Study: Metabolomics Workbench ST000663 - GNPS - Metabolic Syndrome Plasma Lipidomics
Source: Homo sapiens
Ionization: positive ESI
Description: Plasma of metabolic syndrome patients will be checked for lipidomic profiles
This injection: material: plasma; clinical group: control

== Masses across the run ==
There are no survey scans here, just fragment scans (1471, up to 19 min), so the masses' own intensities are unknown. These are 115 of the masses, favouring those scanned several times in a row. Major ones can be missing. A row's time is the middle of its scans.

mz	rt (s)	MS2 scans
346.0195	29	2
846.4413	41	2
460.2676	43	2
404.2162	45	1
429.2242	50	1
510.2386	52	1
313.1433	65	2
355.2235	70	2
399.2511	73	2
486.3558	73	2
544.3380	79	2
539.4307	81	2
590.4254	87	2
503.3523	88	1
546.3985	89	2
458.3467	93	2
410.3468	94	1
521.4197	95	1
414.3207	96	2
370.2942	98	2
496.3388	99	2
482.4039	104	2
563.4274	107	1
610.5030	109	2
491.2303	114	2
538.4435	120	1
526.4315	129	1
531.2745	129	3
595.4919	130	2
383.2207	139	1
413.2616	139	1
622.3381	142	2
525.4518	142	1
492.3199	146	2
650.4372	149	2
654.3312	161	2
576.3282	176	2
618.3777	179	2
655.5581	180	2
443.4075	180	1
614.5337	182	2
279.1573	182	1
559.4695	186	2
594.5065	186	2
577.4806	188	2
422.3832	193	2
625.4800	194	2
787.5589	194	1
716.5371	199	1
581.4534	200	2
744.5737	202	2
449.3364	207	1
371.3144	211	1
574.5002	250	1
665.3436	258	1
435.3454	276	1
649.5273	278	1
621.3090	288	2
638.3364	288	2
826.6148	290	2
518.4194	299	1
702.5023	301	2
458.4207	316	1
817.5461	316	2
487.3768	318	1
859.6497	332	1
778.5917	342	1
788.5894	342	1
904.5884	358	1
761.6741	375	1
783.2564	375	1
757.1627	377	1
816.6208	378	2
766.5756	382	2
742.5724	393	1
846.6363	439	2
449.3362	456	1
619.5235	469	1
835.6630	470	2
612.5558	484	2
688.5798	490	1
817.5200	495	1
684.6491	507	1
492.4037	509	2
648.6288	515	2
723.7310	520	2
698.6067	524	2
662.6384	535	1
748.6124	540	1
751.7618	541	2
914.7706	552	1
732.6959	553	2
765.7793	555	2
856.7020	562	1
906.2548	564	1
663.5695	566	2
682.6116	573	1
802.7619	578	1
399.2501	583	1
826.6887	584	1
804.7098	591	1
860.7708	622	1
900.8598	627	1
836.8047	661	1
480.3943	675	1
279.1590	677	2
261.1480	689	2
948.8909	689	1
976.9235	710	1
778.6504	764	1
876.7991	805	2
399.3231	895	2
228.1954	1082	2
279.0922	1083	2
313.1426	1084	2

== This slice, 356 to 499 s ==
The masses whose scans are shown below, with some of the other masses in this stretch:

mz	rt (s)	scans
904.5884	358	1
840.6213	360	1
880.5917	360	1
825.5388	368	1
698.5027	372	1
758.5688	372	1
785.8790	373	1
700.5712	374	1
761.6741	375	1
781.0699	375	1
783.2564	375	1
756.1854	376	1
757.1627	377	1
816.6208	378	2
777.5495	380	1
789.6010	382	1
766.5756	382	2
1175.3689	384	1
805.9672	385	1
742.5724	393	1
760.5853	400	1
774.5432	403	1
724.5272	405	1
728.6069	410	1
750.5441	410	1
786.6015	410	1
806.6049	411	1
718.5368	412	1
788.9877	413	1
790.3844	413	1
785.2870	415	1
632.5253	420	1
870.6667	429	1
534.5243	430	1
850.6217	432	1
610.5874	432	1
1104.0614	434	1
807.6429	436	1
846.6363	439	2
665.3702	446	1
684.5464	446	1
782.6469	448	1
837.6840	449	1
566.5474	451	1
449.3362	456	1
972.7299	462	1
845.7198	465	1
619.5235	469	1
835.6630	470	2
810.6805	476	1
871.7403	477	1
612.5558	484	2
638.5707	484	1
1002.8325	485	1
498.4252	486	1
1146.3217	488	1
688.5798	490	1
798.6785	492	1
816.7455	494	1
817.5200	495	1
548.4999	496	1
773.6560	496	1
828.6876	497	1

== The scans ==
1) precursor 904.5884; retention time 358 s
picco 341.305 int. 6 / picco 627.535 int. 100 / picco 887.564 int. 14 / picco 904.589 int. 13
Likely formula C47H83O13P ([M+NH4]+, ion C47H87NO13P+). (p = 0.99).
Peak formulas, by exact mass:
- 341.305 C21H41O3+
- 627.535 C41H71O4+
- 887.564 C47H84O13P+ (loss of NH3)
- 904.589 C47H87NO13P+ precursor

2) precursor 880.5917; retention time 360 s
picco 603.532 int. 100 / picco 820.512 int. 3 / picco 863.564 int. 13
[M+NH4]+ of PI 36:2, C45H83O13P (rule-based lipid annotation). Sum composition; the individual chains are not resolved.
Peak formulas, by exact mass:
- 603.532 C39H71O4+
- 863.564 C45H84O13P+ (loss of NH3)

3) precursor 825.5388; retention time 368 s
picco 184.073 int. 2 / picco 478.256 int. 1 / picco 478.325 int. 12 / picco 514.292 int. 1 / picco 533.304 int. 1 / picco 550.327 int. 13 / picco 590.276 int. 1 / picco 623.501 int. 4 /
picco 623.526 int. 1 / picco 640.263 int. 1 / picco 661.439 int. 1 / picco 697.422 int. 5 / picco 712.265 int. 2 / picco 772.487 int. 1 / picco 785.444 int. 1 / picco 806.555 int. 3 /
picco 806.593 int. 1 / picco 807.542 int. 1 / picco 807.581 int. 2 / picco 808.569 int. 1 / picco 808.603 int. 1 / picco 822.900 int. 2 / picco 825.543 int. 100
Best ion formula, uncertain: C47H79NaO8P+. This ion alone may not settle the call.

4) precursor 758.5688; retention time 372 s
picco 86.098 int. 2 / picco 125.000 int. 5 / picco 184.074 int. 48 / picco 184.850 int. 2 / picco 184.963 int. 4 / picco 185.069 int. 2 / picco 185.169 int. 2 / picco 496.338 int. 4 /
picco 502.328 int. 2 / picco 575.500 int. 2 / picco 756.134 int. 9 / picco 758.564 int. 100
Level 3: PC 34:2 | C42H80NO8P | [M+H]+. Only the total of carbons and double bonds is known.
Peak formulas, by exact mass:
- 125.000 C2H6O4P+
- 184.074 C5H15NO4P+
- 496.338 C24H51NO7P+
- 758.564 C42H81NO8P+ precursor

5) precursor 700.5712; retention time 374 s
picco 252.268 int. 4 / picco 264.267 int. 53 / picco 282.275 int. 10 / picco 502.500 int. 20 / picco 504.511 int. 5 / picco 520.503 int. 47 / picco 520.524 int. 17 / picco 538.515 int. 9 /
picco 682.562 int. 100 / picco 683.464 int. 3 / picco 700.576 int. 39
[M+H]+ of HexCer 18:1;O2/16:0, C40H77NO8 (rule-based lipid annotation). Double-bond positions are not determined.
Peak formulas, by exact mass:
- 252.268 C17H34N+
- 502.500 C34H64NO+ (loss of C6H14O7)
- 504.511 C34H66NO+ (loss of C6H12O7)
- 682.562 C40H76NO7+ (loss of H2O)
- 700.576 C40H78NO8+ precursor

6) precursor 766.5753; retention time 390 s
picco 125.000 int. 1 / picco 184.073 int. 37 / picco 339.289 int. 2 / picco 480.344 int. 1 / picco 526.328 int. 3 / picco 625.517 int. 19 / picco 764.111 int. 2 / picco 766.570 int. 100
[M+H]+ of PC O-36:5, C44H80NO7P (rule-based lipid annotation).
Peak formulas, by exact mass:
- 184.073 C5H15NO4P+
- 339.289 C21H39O3+
- 526.328 C28H49NO6P+
- 766.570 C44H81NO7P+ precursor

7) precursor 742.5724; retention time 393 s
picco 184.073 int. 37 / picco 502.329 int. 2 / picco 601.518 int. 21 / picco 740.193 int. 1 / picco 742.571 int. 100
ether phosphatidylcholine; PC O-34:3; C42H80NO7P; [M+H]+. Only the total of carbons and double bonds is known.
Peak formulas, by exact mass:
- 184.073 C5H15NO4P+
- 502.329 C26H49NO6P+
- 601.518 C39H69O4+
- 742.571 C42H81NO7P+ precursor

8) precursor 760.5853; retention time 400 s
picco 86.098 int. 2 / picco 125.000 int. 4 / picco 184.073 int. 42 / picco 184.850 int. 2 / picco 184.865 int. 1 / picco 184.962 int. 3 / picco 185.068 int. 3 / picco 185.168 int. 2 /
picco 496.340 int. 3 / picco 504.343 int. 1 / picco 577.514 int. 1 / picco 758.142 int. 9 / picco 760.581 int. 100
phosphatidylcholine; PC 34:1; C42H82NO8P; [M+H]+.
Peak formulas, by exact mass:
- 125.000 C2H6O4P+
- 184.073 C5H15NO4P+
- 496.340 C24H51NO7P+
- 760.581 C42H83NO8P+ precursor

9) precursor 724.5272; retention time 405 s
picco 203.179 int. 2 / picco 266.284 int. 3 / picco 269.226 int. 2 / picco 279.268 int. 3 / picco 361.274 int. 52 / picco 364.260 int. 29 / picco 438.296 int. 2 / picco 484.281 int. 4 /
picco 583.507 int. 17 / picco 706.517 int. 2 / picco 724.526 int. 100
A weak lead: PE O-36:5, C41H74NO7P, [M+H]+. (p = 0.59).
Peak formulas, by exact mass:
- 203.179 C15H23+
- 266.284 C18H36N+
- 279.268 C19H35O+
- 361.274 C23H37O3+
- 364.260 C18H39NO4P+
- 484.281 C25H43NO6P+
- 583.507 C39H67O3+ (loss of C2H8NO4P)
- 706.517 C41H73NO6P+ (loss of H2O)
- 724.526 C41H75NO7P+ precursor

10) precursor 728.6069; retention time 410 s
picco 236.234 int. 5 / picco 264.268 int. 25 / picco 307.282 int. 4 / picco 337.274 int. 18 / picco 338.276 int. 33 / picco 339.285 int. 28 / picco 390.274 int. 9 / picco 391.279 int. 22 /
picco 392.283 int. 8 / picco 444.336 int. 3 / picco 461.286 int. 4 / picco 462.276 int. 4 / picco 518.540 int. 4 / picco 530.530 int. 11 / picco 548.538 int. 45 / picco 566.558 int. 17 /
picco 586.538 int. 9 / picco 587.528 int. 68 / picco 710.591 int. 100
Best ion formula, uncertain: C42H82NO8+. This scan alone may not settle the call. (p = 0.72).
Peak formulas, by exact mass:
- 264.268 C18H34N+
- 337.274 C21H37O3+
- 530.530 C36H68NO+ (loss of C6H14O7)
- 548.538 C36H70NO2+ (loss of C6H12O6)
- 586.538 C35H72NO5+ (loss of C7H10O3)
- 710.591 C42H80NO7+ (loss of H2O)

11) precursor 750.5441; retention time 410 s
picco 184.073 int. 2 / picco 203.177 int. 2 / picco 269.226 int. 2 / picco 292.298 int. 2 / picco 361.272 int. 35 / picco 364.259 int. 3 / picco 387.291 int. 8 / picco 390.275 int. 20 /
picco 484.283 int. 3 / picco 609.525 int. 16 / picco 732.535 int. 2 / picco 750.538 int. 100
Likely formula C43H76NO7P ([M+H]+, ion C43H77NO7P+). (p = 0.99). Likely class: Glycerophospholipids.
Peak formulas, by exact mass:
- 184.073 C5H15NO4P+
- 269.226 C20H29+
- 361.272 C23H37O3+
- 364.259 C18H39NO4P+
- 387.291 C25H39O3+
- 390.275 C20H41NO4P+
- 484.283 C25H43NO6P+
- 609.525 C41H69O3+ (loss of C2H8NO4P)
- 732.535 C43H75NO6P+ (loss of H2O)
- 750.538 C43H77NO7P+ precursor

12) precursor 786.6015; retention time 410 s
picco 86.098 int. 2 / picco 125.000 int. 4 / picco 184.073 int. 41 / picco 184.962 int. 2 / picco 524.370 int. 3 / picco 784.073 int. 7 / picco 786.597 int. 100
PC 36:2, C44H84NO8P, [M+H]+; phosphatidylcholine by its class-specific fragments. Only the total of carbons and double bonds is known.
Peak formulas, by exact mass:
- 125.000 C2H6O4P+
- 184.073 C5H15NO4P+
- 524.370 C26H55NO7P+
- 786.597 C44H85NO8P+ precursor

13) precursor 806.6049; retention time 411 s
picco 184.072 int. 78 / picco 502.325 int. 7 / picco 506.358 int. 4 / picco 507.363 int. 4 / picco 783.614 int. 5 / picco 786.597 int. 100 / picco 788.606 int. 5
Best ion formula, uncertain: C47H85NO7P+. This ion alone may not settle the call.

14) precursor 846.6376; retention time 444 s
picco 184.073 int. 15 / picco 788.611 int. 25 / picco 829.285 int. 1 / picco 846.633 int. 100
Level 3: PC O-42:7 | C50H88NO7P | [M+H]+. Sum composition; the individual chains are not resolved.
Peak formulas, by exact mass:
- 184.073 C5H15NO4P+
- 788.611 C48H85O6P+•
- 846.633 C50H89NO7P+ precursor

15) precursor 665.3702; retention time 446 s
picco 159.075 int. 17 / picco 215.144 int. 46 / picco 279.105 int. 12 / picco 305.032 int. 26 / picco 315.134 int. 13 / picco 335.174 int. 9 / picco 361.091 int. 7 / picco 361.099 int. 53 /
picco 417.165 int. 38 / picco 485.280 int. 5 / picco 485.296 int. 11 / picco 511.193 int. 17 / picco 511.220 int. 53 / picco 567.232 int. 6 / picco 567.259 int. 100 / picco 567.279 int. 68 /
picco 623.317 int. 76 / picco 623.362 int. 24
Precursor loses C2H2O to 623.362. Small ions: 159.075 C6H11N2O3+. No confident formula. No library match.

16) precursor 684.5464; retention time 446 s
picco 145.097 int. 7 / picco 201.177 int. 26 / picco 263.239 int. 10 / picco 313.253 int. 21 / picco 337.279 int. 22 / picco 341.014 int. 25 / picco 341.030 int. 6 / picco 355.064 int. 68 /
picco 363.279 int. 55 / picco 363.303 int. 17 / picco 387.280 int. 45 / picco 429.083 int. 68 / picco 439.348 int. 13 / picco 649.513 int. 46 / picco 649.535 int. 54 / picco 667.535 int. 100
Precursor loses H2O + NH3 to 649.513. Small ions: 145.097 C6H13N2O2+. No confident formula. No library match.

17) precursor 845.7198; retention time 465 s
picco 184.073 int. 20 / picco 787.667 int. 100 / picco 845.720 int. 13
Best ion formula, uncertain: C48H97N2O9+. This ion alone may not settle the call. (p = 0.57).
Peak formulas, by exact mass:
- 787.667 C46H91O9+ (loss of C2H6N2)
- 845.720 C48H97N2O9+ precursor

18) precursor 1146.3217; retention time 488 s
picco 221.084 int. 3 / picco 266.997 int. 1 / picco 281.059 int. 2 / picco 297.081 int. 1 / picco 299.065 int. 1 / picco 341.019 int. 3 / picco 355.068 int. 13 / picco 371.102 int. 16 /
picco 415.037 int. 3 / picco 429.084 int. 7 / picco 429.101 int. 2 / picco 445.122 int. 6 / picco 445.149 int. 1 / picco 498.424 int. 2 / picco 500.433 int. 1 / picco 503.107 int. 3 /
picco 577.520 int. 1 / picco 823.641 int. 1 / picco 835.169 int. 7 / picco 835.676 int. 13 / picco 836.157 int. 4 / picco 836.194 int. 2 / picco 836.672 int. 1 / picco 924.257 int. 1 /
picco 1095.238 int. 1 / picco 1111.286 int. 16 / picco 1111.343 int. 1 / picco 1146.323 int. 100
Likely siloxane background ion. This scan alone may not settle the call. (p = 0.93)

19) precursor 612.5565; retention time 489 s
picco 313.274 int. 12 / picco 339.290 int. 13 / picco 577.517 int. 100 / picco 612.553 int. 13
Likely formula C37H70O5 ([M+NH4]+, ion C37H74NO5+). (p = 0.97). Likely class: Glycerolipids.
Peak formulas, by exact mass:
- 313.274 C19H37O3+
- 339.290 C21H39O3+
- 577.517 C37H69O4+ (loss of H2O + NH3)
- 612.553 C37H74NO5+ precursor

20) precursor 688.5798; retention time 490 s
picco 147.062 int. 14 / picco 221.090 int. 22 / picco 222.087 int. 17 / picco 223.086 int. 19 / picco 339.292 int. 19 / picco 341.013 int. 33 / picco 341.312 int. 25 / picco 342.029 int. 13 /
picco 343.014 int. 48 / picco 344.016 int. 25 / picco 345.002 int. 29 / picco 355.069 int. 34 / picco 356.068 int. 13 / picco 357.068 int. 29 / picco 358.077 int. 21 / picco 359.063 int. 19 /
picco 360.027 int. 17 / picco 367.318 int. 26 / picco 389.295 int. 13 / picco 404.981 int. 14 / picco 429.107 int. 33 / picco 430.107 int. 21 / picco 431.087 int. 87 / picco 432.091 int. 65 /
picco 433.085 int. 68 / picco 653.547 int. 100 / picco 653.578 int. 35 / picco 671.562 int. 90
Best ion formula, uncertain: C41H79NNaO5+. This ion alone may not settle the call.

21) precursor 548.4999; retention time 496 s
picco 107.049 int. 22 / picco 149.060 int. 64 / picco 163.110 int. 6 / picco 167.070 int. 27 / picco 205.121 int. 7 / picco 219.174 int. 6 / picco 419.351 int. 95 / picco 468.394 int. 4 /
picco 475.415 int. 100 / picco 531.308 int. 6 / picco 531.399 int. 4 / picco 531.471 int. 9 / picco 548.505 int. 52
[M+NH4]+ of C35H62O3; a weak lead is Irganox 1076, CCCCCCCCCCCCCCCCCCOC(=O)CCc1cc(C(C)(C)C)c(O)c(C(C)(C)C)c1 or something close to it. (p = 0.62).
Peak formulas, by exact mass:
- 107.049 C7H7O+
- 149.060 C9H9O2+
- 167.070 C9H11O3+
- 219.174 C15H23O+
- 419.351 C27H47O3+ (loss of C8H19N)
- 475.415 C31H55O3+ (loss of C4H11N)
- 548.505 C35H66NO3+ precursor

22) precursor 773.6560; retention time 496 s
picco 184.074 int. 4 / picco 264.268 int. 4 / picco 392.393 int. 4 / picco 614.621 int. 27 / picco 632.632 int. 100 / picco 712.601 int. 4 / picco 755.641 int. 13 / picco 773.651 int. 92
A weak lead: PE-Cer 42:1;O2, C44H89N2O6P, [M+H]+. (p = 0.70).
Peak formulas, by exact mass:
- 184.074 C5H15NO4P+
- 264.268 C18H34N+
- 614.621 C42H80NO+
- 632.632 C42H82NO2+ (loss of C2H8NO4P)
- 755.641 C44H88N2O5P+ (loss of H2O)
- 773.651 C44H90N2O6P+ precursor

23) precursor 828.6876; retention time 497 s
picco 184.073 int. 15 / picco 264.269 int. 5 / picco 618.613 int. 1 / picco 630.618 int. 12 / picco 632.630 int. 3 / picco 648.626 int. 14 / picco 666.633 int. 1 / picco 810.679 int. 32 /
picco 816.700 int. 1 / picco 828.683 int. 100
Precursor loses H2O to 810.679, C6H12O6 to 648.626. No confident formula. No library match.

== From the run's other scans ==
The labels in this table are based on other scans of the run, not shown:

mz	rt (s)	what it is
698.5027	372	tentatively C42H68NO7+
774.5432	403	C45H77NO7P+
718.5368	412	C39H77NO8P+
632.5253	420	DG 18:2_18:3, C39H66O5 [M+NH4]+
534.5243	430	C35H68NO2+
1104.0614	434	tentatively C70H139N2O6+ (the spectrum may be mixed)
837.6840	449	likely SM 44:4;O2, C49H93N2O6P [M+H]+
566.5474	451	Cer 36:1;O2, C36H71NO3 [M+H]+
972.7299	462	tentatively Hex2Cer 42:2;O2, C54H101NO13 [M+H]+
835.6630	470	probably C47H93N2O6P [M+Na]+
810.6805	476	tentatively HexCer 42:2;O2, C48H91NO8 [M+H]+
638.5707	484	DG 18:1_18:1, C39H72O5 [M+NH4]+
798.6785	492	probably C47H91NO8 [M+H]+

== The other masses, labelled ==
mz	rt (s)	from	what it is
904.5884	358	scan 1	probably C47H83O13P [M+NH4]+
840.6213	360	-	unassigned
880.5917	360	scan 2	PI 36:2, C45H83O13P [M+NH4]+
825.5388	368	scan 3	tentatively C47H79NaO8P+
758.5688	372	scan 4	PC 34:2, C42H80NO8P [M+H]+
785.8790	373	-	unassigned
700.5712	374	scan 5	HexCer 18:1;O2/16:0, C40H77NO8 [M+H]+
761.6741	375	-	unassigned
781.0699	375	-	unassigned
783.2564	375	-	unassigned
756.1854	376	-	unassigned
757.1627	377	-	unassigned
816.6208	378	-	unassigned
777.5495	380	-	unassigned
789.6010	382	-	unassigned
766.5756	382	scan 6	PC O-36:5, C44H80NO7P [M+H]+
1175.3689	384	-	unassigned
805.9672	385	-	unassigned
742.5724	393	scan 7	PC O-34:3, C42H80NO7P [M+H]+
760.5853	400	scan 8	PC 34:1, C42H82NO8P [M+H]+
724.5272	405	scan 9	tentatively PE O-36:5, C41H74NO7P [M+H]+
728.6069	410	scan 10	tentatively C42H82NO8+
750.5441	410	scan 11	probably C43H76NO7P [M+H]+
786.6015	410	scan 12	PC 36:2, C44H84NO8P [M+H]+
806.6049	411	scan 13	tentatively C47H85NO7P+
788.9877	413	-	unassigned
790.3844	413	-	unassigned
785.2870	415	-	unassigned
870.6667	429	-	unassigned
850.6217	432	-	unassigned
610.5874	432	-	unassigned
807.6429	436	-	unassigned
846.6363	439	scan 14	PC O-42:7, C50H88NO7P [M+H]+
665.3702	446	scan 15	unassigned
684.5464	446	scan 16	unassigned
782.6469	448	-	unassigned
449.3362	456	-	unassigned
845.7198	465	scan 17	tentatively C48H97N2O9+
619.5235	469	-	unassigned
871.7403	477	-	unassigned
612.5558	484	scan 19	probably C37H70O5 [M+NH4]+
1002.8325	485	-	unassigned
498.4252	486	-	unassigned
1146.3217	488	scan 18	probably a siloxane background ion
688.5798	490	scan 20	tentatively C41H79NNaO5+
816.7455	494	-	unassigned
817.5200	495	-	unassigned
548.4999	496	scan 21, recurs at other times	tentatively Irganox 1076 or an isomer, C35H62O3 [M+NH4]+, usually a lab contaminant (perhaps background, or a peak's tail)
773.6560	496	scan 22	tentatively PE-Cer 42:1;O2, C44H89N2O6P [M+H]+
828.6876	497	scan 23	unassigned